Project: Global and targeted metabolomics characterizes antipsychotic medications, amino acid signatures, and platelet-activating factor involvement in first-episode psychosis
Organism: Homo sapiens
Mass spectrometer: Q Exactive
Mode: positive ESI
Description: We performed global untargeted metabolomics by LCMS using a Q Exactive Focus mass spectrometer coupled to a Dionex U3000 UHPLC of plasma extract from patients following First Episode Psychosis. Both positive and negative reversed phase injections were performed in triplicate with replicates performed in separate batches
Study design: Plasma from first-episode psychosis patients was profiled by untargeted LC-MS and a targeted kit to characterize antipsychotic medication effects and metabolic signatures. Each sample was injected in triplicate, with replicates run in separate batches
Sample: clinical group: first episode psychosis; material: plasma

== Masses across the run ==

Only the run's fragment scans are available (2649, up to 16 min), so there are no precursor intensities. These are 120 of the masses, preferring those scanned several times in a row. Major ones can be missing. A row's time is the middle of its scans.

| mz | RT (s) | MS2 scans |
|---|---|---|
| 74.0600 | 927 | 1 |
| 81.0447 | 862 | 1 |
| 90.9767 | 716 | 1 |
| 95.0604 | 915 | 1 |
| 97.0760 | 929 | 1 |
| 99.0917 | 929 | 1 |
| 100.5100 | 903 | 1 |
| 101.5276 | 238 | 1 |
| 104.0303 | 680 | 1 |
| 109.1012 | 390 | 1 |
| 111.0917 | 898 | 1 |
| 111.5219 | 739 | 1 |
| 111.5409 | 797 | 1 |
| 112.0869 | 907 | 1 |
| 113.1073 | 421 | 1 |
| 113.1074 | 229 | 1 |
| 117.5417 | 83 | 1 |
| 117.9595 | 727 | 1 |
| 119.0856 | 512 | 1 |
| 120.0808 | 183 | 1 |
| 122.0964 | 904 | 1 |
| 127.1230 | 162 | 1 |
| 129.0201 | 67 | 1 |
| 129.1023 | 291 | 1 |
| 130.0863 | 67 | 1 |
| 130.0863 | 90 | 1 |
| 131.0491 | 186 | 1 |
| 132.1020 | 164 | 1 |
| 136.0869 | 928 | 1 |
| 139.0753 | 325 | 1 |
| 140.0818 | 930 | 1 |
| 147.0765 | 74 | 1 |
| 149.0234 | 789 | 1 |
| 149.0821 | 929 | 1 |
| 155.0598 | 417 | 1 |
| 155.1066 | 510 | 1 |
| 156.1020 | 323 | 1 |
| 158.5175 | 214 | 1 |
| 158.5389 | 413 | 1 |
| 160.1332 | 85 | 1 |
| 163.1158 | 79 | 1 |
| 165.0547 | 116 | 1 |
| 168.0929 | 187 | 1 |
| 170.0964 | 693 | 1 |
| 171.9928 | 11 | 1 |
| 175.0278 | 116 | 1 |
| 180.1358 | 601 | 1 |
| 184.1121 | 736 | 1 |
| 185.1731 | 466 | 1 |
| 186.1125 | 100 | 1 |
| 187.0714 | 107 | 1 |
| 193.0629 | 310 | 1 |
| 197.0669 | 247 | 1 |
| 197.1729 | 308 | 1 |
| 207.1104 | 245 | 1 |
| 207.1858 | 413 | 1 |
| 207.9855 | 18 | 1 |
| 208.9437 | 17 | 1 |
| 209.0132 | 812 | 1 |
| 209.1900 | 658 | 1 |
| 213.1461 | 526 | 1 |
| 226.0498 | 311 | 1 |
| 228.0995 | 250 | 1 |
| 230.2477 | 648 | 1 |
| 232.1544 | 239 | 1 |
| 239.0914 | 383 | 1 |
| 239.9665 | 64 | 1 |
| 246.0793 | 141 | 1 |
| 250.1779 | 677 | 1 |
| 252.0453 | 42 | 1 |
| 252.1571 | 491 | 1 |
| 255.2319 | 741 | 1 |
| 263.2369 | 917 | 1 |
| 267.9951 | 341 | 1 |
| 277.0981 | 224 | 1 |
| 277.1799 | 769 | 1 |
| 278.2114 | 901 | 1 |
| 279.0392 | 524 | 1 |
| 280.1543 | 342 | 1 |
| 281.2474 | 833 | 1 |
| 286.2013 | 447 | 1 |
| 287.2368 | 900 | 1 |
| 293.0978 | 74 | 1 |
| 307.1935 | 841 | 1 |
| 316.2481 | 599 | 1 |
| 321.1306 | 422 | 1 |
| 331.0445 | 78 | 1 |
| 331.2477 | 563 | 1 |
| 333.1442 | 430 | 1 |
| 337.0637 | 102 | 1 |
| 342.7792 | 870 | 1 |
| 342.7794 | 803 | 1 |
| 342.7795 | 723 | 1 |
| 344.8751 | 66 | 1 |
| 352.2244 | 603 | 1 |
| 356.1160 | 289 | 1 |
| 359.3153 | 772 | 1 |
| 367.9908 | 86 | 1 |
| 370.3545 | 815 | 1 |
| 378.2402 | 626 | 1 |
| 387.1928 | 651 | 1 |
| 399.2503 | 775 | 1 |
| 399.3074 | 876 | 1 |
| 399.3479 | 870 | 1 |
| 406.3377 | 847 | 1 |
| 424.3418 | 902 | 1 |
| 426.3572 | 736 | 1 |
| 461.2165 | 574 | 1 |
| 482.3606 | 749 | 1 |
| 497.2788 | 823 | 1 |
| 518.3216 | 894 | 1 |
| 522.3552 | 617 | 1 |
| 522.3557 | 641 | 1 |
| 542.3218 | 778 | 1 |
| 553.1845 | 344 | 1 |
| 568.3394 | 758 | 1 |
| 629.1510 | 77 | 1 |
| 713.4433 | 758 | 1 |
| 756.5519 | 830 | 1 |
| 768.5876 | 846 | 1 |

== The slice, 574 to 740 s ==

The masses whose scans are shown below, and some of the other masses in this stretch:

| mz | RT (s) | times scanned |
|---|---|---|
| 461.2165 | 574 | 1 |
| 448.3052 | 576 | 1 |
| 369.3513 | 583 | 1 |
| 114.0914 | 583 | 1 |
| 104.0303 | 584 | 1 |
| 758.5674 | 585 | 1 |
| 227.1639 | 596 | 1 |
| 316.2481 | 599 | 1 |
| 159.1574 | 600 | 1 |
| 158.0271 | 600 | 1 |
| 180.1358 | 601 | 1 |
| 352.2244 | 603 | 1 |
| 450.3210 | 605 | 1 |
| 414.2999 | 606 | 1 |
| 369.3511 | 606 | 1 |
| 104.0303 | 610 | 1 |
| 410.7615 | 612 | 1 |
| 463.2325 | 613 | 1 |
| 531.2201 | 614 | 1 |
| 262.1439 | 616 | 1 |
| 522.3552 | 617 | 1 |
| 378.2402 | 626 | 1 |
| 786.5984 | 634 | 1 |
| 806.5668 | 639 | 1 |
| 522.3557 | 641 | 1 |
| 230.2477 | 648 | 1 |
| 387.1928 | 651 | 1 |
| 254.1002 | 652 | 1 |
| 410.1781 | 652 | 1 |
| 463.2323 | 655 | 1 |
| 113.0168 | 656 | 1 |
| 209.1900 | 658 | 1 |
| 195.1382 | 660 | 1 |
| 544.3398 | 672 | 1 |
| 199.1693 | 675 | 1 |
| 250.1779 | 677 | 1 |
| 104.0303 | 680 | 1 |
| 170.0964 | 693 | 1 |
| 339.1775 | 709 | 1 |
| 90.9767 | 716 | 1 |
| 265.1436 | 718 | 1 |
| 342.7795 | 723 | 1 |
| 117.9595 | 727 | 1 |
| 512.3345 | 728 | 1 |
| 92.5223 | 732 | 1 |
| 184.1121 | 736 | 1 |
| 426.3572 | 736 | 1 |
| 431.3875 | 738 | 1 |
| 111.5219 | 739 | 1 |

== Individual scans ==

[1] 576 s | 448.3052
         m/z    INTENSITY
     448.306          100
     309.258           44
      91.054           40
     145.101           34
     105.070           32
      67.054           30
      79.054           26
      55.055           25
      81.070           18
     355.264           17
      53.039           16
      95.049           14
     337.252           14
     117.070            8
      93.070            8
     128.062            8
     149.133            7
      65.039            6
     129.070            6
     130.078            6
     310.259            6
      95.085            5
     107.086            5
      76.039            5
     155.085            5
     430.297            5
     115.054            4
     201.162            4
The ion is C26H42NO5+.
Peak assignments: m/z 448.306 precursor; m/z 430.297 C26H40NO4+ (H2O lost); m/z 355.264 C24H35O2+ (C2H7NO3 lost); m/z 337.252 C24H33O+; m/z 309.258 C23H33+; m/z 155.085 C12H11+; m/z 149.133 C11H17+; m/z 145.101 C11H13+; m/z 130.078 C10H10+•; m/z 129.070 C10H9+; m/z 128.062 C10H8+•; m/z 117.070 C9H9+; m/z 115.054 C9H7+; m/z 107.086 C8H11+; m/z 105.070 C8H9+; m/z 95.085 C7H11+; m/z 95.049 C6H7O+; m/z 93.070 C7H9+; m/z 91.054 C7H7+; m/z 81.070 C6H9+; m/z 79.054 C6H7+; m/z 76.039 C2H6NO2+; m/z 67.054 C5H7+; m/z 65.039 C5H5+; m/z 55.055 C4H7+; m/z 53.039 C4H5+

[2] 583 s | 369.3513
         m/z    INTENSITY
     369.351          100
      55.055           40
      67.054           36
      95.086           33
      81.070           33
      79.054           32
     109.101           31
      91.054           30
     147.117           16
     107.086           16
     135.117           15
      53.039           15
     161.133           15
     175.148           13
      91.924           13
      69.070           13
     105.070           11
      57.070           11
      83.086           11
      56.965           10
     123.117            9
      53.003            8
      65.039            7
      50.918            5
The ion is C27H45+. Likely class: Steroids and steroid derivatives.
Possible structures (probability): 0.18 Cholestan-3-One, CC(C)CCCC(C)C1CCC2C3CCC4CC(=O)CCC4(C)C3CCC12C as [M+H-H2O]+; 0.07 5-beta-cholestan-3-beta,6-beta-diol, CC(C)CCCC(C)C1CCC2C3CC(O)C4CC(O)CCC4(C)C3CCC12C as [M+H-2H2O]+; 0.06 5beta-cholestane-3alpha,7alpha-diol, CC(C)CCCC(C)C1CCC2C3C(O)CC4CC(O)CCC4(C)C3CCC12C as [M+H-2H2O]+; 0.06 5alpha-Hydroxycholesterol, CC(C)CCCC(C)C1CCC2C3CCC4(O)CC(O)CCC4(C)C3CCC12C as [M+H-2H2O]+; 0.05 CC(C)CCCC(C)C1CCC2C3CCC4CC(O)CC(O)C4(C)C3CCC12C as [M+H-2H2O]+; 0.58 none of these
Peak assignments: m/z 369.351 precursor; m/z 175.148 C13H19+; m/z 161.133 C12H17+; m/z 147.117 C11H15+; m/z 135.117 C10H15+; m/z 123.117 C9H15+; m/z 109.101 C8H13+; m/z 107.086 C8H11+; m/z 105.070 C8H9+; m/z 95.086 C7H11+; m/z 91.054 C7H7+; m/z 83.086 C6H11+; m/z 81.070 C6H9+; m/z 79.054 C6H7+; m/z 69.070 C5H9+; m/z 67.054 C5H7+; m/z 65.039 C5H5+; m/z 57.070 C4H9+; m/z 55.055 C4H7+; m/z 53.039 C4H5+

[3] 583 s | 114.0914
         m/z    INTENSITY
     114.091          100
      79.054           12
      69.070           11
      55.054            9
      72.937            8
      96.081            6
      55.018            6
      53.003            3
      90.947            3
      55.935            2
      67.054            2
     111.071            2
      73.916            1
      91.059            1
The ion is C6H12NO+.
Peak assignments: m/z 114.091 precursor; m/z 96.081 C6H10N+ (H2O lost); m/z 79.054 C6H7+ (H2O + NH3 lost); m/z 69.070 C5H9+ (CH3NO lost); m/z 67.054 C5H7+ (CH5NO lost); m/z 55.054 C4H7+ (C2H5NO lost); m/z 55.018 C3H3O+ (C3H9N lost); m/z 53.003 C3HO+

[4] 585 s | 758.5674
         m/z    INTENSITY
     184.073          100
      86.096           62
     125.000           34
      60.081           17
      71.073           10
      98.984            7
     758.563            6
[M+H]+ of PC 34:2, C42H80NO8P (rule-based lipid annotation). Only the total of carbons and double bonds is known.
Peak assignments: m/z 758.563 precursor; m/z 184.073 C5H15NO4P+; m/z 125.000 C2H6O4P+; m/z 98.984 H4O4P+; m/z 86.096 C5H12N+; m/z 60.081 C3H10N+

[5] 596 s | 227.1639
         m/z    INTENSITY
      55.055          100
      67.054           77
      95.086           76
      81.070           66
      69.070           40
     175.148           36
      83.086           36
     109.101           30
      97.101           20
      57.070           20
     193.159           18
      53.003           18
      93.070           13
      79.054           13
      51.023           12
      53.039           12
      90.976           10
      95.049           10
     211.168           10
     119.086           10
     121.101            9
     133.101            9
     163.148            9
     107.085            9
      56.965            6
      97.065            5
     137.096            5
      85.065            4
The ion is C13H23O3+.
Peak assignments: m/z 163.148 C12H19+ (CH2O2 + H2O lost); m/z 137.096 C9H13O+ (C4H10O2 lost); m/z 133.101 C10H13+; m/z 121.101 C9H13+; m/z 119.086 C9H11+; m/z 109.101 C8H13+; m/z 107.085 C8H11+; m/z 97.101 C7H13+; m/z 97.065 C6H9O+; m/z 95.086 C7H11+; m/z 95.049 C6H7O+; m/z 93.070 C7H9+; m/z 85.065 C5H9O+; m/z 83.086 C6H11+; m/z 81.070 C6H9+; m/z 79.054 C6H7+; m/z 69.070 C5H9+; m/z 67.054 C5H7+; m/z 57.070 C4H9+; m/z 55.055 C4H7+; m/z 53.039 C4H5+; m/z 53.003 C3HO+; m/z 51.023 C4H3+

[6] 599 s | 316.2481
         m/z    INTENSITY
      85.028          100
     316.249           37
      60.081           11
acylcarnitine; CAR 10:0; C17H33NO4; [M+H]+. The spectrum gives chain length, not branching or attachment site.
Peak assignments: m/z 316.249 precursor; m/z 85.028 C4H5O2+; m/z 60.081 C3H10N+

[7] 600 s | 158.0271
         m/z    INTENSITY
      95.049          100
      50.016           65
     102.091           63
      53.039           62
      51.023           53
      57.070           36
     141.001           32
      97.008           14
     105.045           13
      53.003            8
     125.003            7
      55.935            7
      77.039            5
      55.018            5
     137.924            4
The ion is C6H8NO2S+. Likely class: Benzene and substituted derivatives.
Peak assignments: m/z 141.001 C6H5O2S+ (NH3 lost); m/z 95.049 C6H7O+ (HNOS lost); m/z 77.039 C6H5+ (H3NO2S lost); m/z 55.018 C3H3O+; m/z 53.039 C4H5+; m/z 53.003 C3HO+; m/z 51.023 C4H3+; m/z 50.016 C4H2+•

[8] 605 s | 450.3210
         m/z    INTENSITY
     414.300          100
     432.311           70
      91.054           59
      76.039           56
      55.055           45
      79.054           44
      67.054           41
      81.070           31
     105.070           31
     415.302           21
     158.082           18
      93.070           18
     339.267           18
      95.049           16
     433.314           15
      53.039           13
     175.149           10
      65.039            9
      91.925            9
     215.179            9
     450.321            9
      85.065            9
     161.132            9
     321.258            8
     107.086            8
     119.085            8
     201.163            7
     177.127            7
Tentative: Glycoursodeoxycholic acid (C26H43NO5, [M+H]+), CC(CCC(=O)NCC(=O)O)C1CCC2C3C(O)CC4CC(O)CCC4(C)C3CCC12C, or a close isomer. Could also be glycodeoxycholic acid (CC(CCC(=O)NCC(=O)O)C1CCC2C3CCC4CC(O)CCC4(C)C3CC(O)C12C).
Peak assignments: m/z 450.321 precursor; m/z 432.311 C26H42NO4+ (H2O lost); m/z 414.300 C26H40NO3+ (2 H2O lost); m/z 339.267 C24H35O+; m/z 321.258 C24H33+; m/z 215.179 C16H23+; m/z 201.163 C15H21+; m/z 177.127 C12H17O+; m/z 175.149 C13H19+; m/z 161.132 C12H17+; m/z 158.082 C7H12NO3+; m/z 119.085 C9H11+; m/z 107.086 C8H11+; m/z 105.070 C8H9+; m/z 93.070 C7H9+; m/z 91.054 C7H7+; m/z 85.065 C5H9O+; m/z 81.070 C6H9+; m/z 79.054 C6H7+; m/z 76.039 C2H6NO2+; m/z 67.054 C5H7+; m/z 55.055 C4H7+

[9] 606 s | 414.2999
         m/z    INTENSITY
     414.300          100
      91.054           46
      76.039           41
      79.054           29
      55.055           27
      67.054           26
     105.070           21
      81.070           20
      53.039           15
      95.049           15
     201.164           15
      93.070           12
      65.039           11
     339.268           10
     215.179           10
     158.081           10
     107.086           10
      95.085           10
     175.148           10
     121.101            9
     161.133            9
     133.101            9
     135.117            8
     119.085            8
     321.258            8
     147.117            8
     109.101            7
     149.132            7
Elutes with scan 8, and the two masses fit one molecule, C26H43NO5, as [M+H]+ there and [M+H-2H2O]+ here. So this ion is probably C26H40NO3+.
Peak assignments: m/z 414.300 precursor; m/z 339.268 C24H35O+ (C2H5NO2 lost); m/z 321.258 C24H33+ (C2H7NO3 lost); m/z 215.179 C16H23+; m/z 201.164 C15H21+; m/z 175.148 C13H19+; m/z 161.133 C12H17+; m/z 158.081 C7H12NO3+; m/z 149.132 C11H17+; m/z 147.117 C11H15+; m/z 135.117 C10H15+; m/z 133.101 C10H13+; m/z 121.101 C9H13+; m/z 119.085 C9H11+; m/z 109.101 C8H13+; m/z 107.086 C8H11+; m/z 105.070 C8H9+; m/z 95.085 C7H11+; m/z 95.049 C6H7O+; m/z 93.070 C7H9+; m/z 91.054 C7H7+; m/z 81.070 C6H9+; m/z 79.054 C6H7+; m/z 76.039 C2H6NO2+; m/z 67.054 C5H7+; m/z 65.039 C5H5+; m/z 55.055 C4H7+; m/z 53.039 C4H5+

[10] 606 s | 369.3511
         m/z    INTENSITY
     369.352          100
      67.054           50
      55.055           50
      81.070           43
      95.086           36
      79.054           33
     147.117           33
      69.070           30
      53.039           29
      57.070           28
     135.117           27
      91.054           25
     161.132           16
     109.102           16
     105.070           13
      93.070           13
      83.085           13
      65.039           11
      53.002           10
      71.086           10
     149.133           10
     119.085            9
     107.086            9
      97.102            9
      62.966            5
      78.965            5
The ion is C27H45+. Likely class: Steroids and steroid derivatives.
Possible structures (probability): 0.18 Cholestan-3-One, CC(C)CCCC(C)C1CCC2C3CCC4CC(=O)CCC4(C)C3CCC12C as [M+H-H2O]+; 0.07 5-beta-cholestan-3-beta,6-beta-diol, CC(C)CCCC(C)C1CCC2C3CC(O)C4CC(O)CCC4(C)C3CCC12C as [M+H-2H2O]+; 0.06 5beta-cholestane-3alpha,7alpha-diol, CC(C)CCCC(C)C1CCC2C3C(O)CC4CC(O)CCC4(C)C3CCC12C as [M+H-2H2O]+; 0.06 5alpha-Hydroxycholesterol, CC(C)CCCC(C)C1CCC2C3CCC4(O)CC(O)CCC4(C)C3CCC12C as [M+H-2H2O]+; 0.05 CC(C)CCCC(C)C1CCC2C3CCC4CC(O)CC(O)C4(C)C3CCC12C as [M+H-2H2O]+; 0.58 none of these
Peak assignments: m/z 369.352 precursor; m/z 161.132 C12H17+; m/z 149.133 C11H17+; m/z 147.117 C11H15+; m/z 135.117 C10H15+; m/z 119.085 C9H11+; m/z 109.102 C8H13+; m/z 107.086 C8H11+; m/z 105.070 C8H9+; m/z 97.102 C7H13+; m/z 95.086 C7H11+; m/z 93.070 C7H9+; m/z 91.054 C7H7+; m/z 83.085 C6H11+; m/z 81.070 C6H9+; m/z 79.054 C6H7+; m/z 71.086 C5H11+; m/z 69.070 C5H9+; m/z 67.054 C5H7+; m/z 65.039 C5H5+; m/z 57.070 C4H9+; m/z 55.055 C4H7+; m/z 53.039 C4H5+

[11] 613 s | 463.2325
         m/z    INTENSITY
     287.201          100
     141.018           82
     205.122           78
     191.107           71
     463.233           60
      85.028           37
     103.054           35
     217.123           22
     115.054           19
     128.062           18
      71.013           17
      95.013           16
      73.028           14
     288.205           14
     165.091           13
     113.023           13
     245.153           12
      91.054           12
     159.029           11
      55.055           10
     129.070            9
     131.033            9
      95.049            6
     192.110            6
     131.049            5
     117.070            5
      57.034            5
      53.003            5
The ion is C25H35O8+.
Peak assignments: m/z 463.233 precursor; m/z 287.201 C19H27O2+; m/z 245.153 C16H21O2+; m/z 217.123 C14H17O2+; m/z 205.122 C13H17O2+; m/z 191.107 C12H15O2+; m/z 165.091 C10H13O2+; m/z 159.029 C6H7O5+; m/z 141.018 C6H5O4+; m/z 131.049 C9H7O+; m/z 131.033 C5H7O4+; m/z 129.070 C10H9+; m/z 128.062 C10H8+•; m/z 117.070 C9H9+; m/z 115.054 C9H7+; m/z 113.023 C5H5O3+; m/z 103.054 C8H7+; m/z 95.049 C6H7O+; m/z 95.013 C5H3O2+; m/z 91.054 C7H7+; m/z 85.028 C4H5O2+; m/z 73.028 C3H5O2+; m/z 71.013 C3H3O2+; m/z 57.034 C3H5O+; m/z 55.055 C4H7+; m/z 53.003 C3HO+

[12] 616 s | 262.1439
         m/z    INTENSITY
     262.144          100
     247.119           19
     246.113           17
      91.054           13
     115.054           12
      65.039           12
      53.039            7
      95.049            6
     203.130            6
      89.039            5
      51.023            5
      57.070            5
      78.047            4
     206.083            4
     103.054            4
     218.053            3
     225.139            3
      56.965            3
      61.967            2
Ion C15H20NO3+, likely [M+H]+ of C15H19NO3; structure open.
Peak assignments: m/z 262.144 precursor; m/z 247.119 C14H17NO3+•; m/z 246.113 C14H16NO3+ (CH4 lost); m/z 203.130 C13H17NO+•; m/z 115.054 C9H7+; m/z 103.054 C8H7+; m/z 95.049 C6H7O+; m/z 91.054 C7H7+; m/z 89.039 C7H5+; m/z 78.047 C6H6+•; m/z 65.039 C5H5+; m/z 57.070 C4H9+; m/z 53.039 C4H5+; m/z 51.023 C4H3+

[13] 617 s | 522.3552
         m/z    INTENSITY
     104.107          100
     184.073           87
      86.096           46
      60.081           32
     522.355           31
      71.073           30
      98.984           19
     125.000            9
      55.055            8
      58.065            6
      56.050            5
[M+H]+ of LPC 18:1, C26H52NO7P (rule-based lipid annotation). Double-bond position and branching are not determined.
Peak assignments: m/z 522.355 precursor; m/z 184.073 C5H15NO4P+; m/z 125.000 C2H6O4P+; m/z 104.107 C5H14NO+; m/z 98.984 H4O4P+; m/z 86.096 C5H12N+; m/z 60.081 C3H10N+; m/z 58.065 C3H8N+; m/z 56.050 C3H6N+; m/z 55.055 C4H7+

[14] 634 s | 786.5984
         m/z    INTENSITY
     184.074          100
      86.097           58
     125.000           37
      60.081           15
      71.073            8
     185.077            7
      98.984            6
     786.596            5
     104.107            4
Level 3: PC 36:2 | C44H84NO8P | [M+H]+.
Peak assignments: m/z 786.596 precursor; m/z 184.074 C5H15NO4P+; m/z 125.000 C2H6O4P+; m/z 104.107 C5H14NO+; m/z 98.984 H4O4P+; m/z 86.097 C5H12N+; m/z 60.081 C3H10N+

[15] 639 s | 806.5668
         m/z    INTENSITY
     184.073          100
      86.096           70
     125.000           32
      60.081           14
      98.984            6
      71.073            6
PC 38:6, C46H80NO8P, [M+H]+; phosphatidylcholine by its class-specific fragments.
Peak assignments: m/z 184.073 C5H15NO4P+; m/z 125.000 C2H6O4P+; m/z 98.984 H4O4P+; m/z 86.096 C5H12N+; m/z 60.081 C3H10N+

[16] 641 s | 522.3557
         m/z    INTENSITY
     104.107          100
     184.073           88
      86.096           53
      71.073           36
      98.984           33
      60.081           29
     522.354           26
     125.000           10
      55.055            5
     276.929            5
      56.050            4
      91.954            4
Lipid: LPC 18:1 (C26H52NO7P, [M+H]+). The chain is known only by its carbons and double bonds.
Peak assignments: m/z 522.354 precursor; m/z 184.073 C5H15NO4P+; m/z 125.000 C2H6O4P+; m/z 104.107 C5H14NO+; m/z 98.984 H4O4P+; m/z 86.096 C5H12N+; m/z 60.081 C3H10N+; m/z 56.050 C3H6N+; m/z 55.055 C4H7+

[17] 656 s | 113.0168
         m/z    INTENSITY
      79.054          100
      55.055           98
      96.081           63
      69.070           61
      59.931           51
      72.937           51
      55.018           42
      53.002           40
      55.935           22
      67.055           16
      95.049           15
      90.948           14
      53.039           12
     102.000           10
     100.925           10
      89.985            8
By mass alone: 53.039 C4H5+.

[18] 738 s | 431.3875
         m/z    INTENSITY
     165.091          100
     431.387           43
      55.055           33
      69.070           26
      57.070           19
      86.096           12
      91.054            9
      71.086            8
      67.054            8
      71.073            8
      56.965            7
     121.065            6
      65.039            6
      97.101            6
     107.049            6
By mass alone: 121.065 C8H9O+, 107.049 C7H7O+, 97.101 C7H13+, 91.054 C7H7+, 86.096 C5H12N+, 71.086 C5H11+, 69.070 C5H9+, 67.054 C5H7+, 65.039 C5H5+, 57.070 C4H9+, 55.055 C4H7+.

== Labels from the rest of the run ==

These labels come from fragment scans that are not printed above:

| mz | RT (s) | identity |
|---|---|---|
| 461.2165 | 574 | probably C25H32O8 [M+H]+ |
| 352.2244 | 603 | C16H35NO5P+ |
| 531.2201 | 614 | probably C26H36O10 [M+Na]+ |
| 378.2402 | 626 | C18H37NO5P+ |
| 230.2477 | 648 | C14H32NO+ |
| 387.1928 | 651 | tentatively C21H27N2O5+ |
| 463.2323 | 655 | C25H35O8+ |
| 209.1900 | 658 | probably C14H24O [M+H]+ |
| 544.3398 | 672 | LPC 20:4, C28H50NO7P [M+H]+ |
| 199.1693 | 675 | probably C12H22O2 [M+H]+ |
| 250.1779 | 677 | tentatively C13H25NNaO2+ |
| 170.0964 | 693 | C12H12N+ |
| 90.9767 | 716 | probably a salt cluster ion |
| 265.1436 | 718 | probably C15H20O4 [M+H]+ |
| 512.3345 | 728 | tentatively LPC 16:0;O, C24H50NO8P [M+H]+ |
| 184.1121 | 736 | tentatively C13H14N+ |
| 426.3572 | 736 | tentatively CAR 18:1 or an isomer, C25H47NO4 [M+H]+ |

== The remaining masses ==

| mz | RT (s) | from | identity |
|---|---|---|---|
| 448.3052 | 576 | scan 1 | C26H42NO5+ |
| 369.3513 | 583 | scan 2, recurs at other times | C27H45+ (perhaps background, or a peak's tail) |
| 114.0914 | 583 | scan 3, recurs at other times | C6H12NO+ (perhaps background, or a peak's tail) |
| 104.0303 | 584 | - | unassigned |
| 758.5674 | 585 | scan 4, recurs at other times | PC 34:2, C42H80NO8P [M+H]+ (perhaps background, or a peak's tail) |
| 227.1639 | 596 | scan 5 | C13H23O3+ |
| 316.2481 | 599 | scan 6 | CAR 10:0, C17H33NO4 [M+H]+ |
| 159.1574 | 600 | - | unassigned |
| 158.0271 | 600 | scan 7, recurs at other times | C6H8NO2S+ (perhaps background, or a peak's tail) |
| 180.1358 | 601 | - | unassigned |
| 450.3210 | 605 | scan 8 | tentatively Glycoursodeoxycholic acid or an isomer, C26H43NO5 [M+H]+ |
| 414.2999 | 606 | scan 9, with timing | probably [M+H-2H2O]+ of the molecule that gives 450.3210 (tentatively Glycoursodeoxycholic acid or an isomer) |
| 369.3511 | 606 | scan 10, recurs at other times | C27H45+ (perhaps background, or a peak's tail) |
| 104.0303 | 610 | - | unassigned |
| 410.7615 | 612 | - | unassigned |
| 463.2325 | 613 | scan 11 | C25H35O8+ |
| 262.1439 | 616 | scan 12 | probably C15H19NO3 [M+H]+ |
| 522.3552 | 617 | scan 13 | LPC 18:1, C26H52NO7P [M+H]+ |
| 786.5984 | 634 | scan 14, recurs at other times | PC 36:2, C44H84NO8P [M+H]+ (perhaps background, or a peak's tail) |
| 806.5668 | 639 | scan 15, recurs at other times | PC 38:6, C46H80NO8P [M+H]+ (perhaps background, or a peak's tail) |
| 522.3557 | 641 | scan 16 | LPC 18:1, C26H52NO7P [M+H]+ |
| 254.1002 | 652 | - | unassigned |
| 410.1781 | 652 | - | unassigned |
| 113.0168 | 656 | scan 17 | unassigned |
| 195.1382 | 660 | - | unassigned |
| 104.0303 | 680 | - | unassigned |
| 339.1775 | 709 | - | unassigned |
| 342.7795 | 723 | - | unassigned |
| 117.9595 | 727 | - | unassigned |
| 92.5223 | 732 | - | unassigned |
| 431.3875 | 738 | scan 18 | unassigned |
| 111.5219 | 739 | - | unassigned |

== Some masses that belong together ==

- At 605 s, 2 masses probably come from one molecule, tentatively Glycoursodeoxycholic acid or an isomer (C26H43NO5): 450.3210 [M+H]+ and 414.2999 [M+H-2H2O]+.